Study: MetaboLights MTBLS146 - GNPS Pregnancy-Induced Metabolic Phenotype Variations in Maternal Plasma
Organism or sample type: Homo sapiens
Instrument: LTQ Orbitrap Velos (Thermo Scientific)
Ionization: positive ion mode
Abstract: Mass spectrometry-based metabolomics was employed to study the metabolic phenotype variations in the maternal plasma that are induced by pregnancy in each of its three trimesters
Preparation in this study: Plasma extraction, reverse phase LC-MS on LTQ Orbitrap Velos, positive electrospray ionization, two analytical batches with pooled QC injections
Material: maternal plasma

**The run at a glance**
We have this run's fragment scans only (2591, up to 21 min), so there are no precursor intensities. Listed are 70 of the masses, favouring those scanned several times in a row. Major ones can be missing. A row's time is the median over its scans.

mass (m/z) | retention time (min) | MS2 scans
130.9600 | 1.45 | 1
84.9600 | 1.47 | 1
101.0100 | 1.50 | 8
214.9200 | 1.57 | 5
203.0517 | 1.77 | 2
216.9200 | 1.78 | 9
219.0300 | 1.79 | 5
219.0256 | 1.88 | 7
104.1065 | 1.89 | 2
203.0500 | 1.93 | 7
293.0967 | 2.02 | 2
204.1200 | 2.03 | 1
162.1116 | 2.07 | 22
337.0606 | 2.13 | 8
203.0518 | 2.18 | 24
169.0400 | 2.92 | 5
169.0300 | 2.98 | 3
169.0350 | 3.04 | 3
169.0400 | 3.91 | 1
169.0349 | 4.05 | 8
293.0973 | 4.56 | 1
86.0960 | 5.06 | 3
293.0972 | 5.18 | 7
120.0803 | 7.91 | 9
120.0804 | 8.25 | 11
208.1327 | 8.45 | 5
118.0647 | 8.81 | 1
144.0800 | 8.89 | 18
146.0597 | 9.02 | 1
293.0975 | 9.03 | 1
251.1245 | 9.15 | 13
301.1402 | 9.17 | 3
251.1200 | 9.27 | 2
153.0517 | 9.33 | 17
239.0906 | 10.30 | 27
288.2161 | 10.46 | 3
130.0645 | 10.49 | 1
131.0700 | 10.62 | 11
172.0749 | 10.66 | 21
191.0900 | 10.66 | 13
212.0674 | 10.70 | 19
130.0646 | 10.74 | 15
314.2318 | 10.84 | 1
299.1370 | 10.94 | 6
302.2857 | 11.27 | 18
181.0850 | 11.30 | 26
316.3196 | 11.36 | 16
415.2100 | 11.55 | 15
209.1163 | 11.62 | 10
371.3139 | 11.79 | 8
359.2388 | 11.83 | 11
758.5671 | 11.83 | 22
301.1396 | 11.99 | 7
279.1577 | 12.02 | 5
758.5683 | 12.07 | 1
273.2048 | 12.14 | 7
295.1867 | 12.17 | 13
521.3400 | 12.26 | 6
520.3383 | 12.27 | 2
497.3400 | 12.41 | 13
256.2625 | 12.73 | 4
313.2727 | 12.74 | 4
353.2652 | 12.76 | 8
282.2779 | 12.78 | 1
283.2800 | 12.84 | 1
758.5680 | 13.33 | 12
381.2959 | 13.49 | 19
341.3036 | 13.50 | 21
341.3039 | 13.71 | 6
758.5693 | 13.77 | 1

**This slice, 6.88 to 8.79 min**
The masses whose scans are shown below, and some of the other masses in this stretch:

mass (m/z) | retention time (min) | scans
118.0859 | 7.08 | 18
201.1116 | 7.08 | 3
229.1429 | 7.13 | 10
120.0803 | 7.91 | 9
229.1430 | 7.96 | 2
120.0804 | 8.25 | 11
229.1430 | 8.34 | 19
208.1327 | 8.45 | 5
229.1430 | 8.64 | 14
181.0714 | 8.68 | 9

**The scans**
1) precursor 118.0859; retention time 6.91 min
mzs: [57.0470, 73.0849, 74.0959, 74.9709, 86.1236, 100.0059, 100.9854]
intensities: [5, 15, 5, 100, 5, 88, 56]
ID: Tentative composition C5H12NO2+. A better scan would help confirm this. Some main peaks are unassigned, so the spectrum may be mixed.

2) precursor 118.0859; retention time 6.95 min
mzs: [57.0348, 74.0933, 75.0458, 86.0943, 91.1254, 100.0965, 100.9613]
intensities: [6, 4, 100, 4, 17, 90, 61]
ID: The ion is C5H12NO2+. A better scan would help confirm this. Some main peaks are unassigned, so the spectrum may be mixed.

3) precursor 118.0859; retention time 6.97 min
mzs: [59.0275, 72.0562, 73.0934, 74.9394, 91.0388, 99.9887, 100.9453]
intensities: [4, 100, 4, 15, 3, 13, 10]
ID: Tentative composition C5H12NO2+. A better scan would help confirm this. Confidence 0.77.

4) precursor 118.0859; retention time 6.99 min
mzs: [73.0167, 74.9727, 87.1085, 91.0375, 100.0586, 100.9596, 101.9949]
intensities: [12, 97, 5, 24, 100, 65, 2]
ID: Tentative composition C5H12NO2+. A better scan would help confirm this. Some main peaks are unassigned, so the spectrum may be mixed.

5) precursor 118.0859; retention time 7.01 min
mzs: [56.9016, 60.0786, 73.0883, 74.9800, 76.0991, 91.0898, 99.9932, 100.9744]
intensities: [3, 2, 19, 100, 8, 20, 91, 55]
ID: Tentative composition C5H12NO2+. Some main peaks are unassigned, so the spectrum may be mixed.

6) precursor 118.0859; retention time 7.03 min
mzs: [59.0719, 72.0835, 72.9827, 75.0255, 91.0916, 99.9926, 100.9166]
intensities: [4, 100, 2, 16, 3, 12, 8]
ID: Tentative composition C5H12NO2+.

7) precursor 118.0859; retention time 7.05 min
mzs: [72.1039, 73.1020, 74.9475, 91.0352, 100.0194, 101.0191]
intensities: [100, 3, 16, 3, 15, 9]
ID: Tentative composition C5H12NO2+. Some main peaks are unassigned, so the spectrum may be mixed.

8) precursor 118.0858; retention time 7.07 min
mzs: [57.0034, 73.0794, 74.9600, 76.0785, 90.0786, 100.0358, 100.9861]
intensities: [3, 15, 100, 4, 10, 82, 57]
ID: Tentative composition C5H12NO2+. Some main peaks are unassigned, so the spectrum may be mixed.

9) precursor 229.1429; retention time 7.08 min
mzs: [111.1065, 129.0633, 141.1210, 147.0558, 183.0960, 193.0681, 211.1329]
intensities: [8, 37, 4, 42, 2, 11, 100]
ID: Tentative composition C12H21O4+. A better scan would help confirm this. Confidence 0.88.
Peaks: 211.1329 = C12H19O3+ (loss of H2O)

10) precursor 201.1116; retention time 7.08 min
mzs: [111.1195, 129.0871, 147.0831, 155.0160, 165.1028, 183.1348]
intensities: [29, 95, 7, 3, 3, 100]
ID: Tentative composition C10H17O4+. A better scan would help confirm this. Some main peaks are unassigned, so the spectrum may be mixed.

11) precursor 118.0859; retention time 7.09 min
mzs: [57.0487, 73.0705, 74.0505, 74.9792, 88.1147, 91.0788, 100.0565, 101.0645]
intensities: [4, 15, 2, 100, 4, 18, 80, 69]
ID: Tentative composition C5H12NO2+. A better scan would help confirm this. Some main peaks are unassigned, so the spectrum may be mixed.

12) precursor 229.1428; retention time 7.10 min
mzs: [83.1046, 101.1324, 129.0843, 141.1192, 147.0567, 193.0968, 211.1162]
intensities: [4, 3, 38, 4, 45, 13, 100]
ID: Tentative composition C12H21O4+. A better scan would help confirm this. Some main peaks are unassigned, so the spectrum may be mixed.

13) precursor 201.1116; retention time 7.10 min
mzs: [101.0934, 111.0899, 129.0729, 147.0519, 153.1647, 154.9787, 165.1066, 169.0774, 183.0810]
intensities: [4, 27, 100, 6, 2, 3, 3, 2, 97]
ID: Tentative composition C10H17O4+. A better scan would help confirm this. Some main peaks are unassigned, so the spectrum may be mixed.

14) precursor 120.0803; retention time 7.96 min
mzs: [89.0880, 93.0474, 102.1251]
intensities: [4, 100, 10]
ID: The ion is C8H10N+. A better scan would help confirm this. Some main peaks are unassigned, so the spectrum may be mixed.

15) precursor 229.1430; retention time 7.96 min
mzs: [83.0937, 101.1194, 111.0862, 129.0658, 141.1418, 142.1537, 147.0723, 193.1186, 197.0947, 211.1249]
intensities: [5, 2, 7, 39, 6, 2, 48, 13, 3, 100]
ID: Likely formula C12H20O4 ([M+H]+, ion C12H21O4+). Some main peaks are unassigned, so the spectrum may be mixed.

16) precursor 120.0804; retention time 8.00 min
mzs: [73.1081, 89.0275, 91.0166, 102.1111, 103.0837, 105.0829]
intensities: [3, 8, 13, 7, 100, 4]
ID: Tentative composition C8H10N+. A better scan would help confirm this. Some main peaks are unassigned, so the spectrum may be mixed.

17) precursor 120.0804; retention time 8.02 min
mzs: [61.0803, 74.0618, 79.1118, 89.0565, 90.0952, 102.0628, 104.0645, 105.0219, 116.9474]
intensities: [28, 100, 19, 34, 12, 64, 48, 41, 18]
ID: Tentative composition C8H10N+. A better scan would help confirm this. Some main peaks are unassigned, so the spectrum may be mixed.

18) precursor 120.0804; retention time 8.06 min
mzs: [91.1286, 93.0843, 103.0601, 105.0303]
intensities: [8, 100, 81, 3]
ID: Tentative composition C8H10N+. A better scan would help confirm this. Some main peaks are unassigned, so the spectrum may be mixed.

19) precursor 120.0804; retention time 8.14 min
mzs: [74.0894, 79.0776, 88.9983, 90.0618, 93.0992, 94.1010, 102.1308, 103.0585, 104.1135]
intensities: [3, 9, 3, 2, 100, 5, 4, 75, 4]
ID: Tentative composition C8H10N+. A better scan would help confirm this. Some main peaks are unassigned, so the spectrum may be mixed.

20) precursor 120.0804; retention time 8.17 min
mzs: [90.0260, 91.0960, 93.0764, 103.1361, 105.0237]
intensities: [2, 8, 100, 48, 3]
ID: Tentative composition C8H10N+. A better scan would help confirm this. Some main peaks are unassigned, so the spectrum may be mixed.

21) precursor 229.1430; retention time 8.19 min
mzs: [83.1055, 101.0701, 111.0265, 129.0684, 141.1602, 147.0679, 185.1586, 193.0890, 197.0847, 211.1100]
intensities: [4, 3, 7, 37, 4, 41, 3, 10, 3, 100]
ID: Tentative composition C12H21O4+. A better scan would help confirm this. Some main peaks are unassigned, so the spectrum may be mixed.

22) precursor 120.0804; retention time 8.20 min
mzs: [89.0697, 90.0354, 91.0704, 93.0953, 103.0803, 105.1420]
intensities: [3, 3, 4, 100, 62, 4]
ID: Tentative composition C8H10N+. A better scan would help confirm this. Some main peaks are unassigned, so the spectrum may be mixed.

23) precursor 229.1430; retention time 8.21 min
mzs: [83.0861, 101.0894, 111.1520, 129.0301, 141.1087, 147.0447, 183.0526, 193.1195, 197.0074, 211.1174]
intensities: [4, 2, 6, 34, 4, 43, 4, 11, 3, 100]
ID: Tentative composition C12H21O4+. A better scan would help confirm this. Some main peaks are unassigned, so the spectrum may be mixed.

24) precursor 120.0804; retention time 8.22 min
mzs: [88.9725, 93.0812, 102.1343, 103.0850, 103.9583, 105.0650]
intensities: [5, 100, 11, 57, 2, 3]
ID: Tentative composition C8H10N+. A better scan would help confirm this. Some main peaks are unassigned, so the spectrum may be mixed.

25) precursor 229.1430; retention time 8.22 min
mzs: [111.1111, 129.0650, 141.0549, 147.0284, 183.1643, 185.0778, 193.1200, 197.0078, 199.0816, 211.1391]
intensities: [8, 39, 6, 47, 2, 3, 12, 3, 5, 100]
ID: Tentative composition C12H21O4+. A better scan would help confirm this. Some main peaks are unassigned, so the spectrum may be mixed.

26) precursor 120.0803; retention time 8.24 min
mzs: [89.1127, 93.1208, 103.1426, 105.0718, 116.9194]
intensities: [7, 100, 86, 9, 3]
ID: Tentative composition C8H10N+. A better scan would help confirm this. Some main peaks are unassigned, so the spectrum may be mixed.

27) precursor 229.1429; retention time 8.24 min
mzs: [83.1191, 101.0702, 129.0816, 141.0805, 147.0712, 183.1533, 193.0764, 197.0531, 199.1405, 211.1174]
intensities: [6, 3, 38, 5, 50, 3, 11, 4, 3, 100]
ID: Tentative composition C12H21O4+. A better scan would help confirm this. Some main peaks are unassigned, so the spectrum may be mixed.

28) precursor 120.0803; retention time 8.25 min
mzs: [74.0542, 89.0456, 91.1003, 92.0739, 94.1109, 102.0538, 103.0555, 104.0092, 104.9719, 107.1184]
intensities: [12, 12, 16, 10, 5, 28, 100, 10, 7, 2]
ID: Tentative composition C8H10N+. A better scan would help confirm this. Confidence 0.84.
Peaks: 103.0555 = C8H7+ (loss of NH3)

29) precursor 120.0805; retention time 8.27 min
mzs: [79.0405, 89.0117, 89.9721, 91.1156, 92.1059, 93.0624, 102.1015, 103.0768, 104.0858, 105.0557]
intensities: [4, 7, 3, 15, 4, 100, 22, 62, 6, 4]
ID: Tentative composition C8H10N+. A better scan would help confirm this. Some main peaks are unassigned, so the spectrum may be mixed.

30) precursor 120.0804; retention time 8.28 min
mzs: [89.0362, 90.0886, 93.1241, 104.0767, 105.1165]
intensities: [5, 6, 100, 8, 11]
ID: Tentative composition C8H10N+. A better scan would help confirm this. Some main peaks are unassigned, so the spectrum may be mixed.

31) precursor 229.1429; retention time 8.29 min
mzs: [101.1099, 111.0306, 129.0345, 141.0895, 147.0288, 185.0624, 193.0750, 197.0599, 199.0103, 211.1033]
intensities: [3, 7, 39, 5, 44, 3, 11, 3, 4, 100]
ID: Tentative composition C12H21O4+. A better scan would help confirm this. Some main peaks are unassigned, so the spectrum may be mixed.

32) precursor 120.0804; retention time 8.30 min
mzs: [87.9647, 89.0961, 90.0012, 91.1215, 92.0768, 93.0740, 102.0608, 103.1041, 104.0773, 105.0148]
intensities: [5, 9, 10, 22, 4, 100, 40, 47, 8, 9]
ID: Tentative composition C8H10N+. A better scan would help confirm this. Some main peaks are unassigned, so the spectrum may be mixed.

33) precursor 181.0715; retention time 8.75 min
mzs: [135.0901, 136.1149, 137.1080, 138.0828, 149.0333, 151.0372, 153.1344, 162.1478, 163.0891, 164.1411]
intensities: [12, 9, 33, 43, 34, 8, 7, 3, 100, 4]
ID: The ion is C7H9N4O2+. A better scan would help confirm this. Some main peaks are unassigned, so the spectrum may be mixed.

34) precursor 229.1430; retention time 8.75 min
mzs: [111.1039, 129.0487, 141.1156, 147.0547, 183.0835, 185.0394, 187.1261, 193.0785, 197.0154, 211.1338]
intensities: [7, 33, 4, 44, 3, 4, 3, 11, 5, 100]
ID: Tentative composition C12H21O4+. A better scan would help confirm this. Confidence 0.81.
Peaks: 211.1338 = C12H19O3+ (loss of H2O)

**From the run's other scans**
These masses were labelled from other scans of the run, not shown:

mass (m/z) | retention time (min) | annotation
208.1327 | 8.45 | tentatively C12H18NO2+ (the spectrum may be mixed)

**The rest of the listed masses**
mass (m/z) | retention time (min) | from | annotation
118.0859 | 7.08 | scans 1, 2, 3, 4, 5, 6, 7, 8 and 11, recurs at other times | tentatively C5H12NO2+ (the spectrum may be mixed) (perhaps background, or a peak's tail)
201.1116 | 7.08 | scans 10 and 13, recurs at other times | tentatively C10H17O4+ (the spectrum may be mixed) (perhaps background, or a peak's tail)
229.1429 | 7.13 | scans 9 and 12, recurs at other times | tentatively C12H21O4+ (perhaps background, or a peak's tail)
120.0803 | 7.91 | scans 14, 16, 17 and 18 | probably C8H10N+ (the spectrum may be mixed)
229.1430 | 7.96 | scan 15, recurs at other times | probably C12H20O4 [M+H]+ (the spectrum may be mixed) (perhaps background, or a peak's tail)
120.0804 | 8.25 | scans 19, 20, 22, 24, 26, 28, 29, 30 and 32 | tentatively C8H10N+ (the spectrum may be mixed)
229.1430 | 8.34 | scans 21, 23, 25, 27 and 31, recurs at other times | tentatively C12H21O4+ (the spectrum may be mixed) (perhaps background, or a peak's tail)
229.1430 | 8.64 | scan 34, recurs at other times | tentatively C12H21O4+ (perhaps background, or a peak's tail)
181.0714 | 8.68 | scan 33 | probably C7H9N4O2+ (the spectrum may be mixed)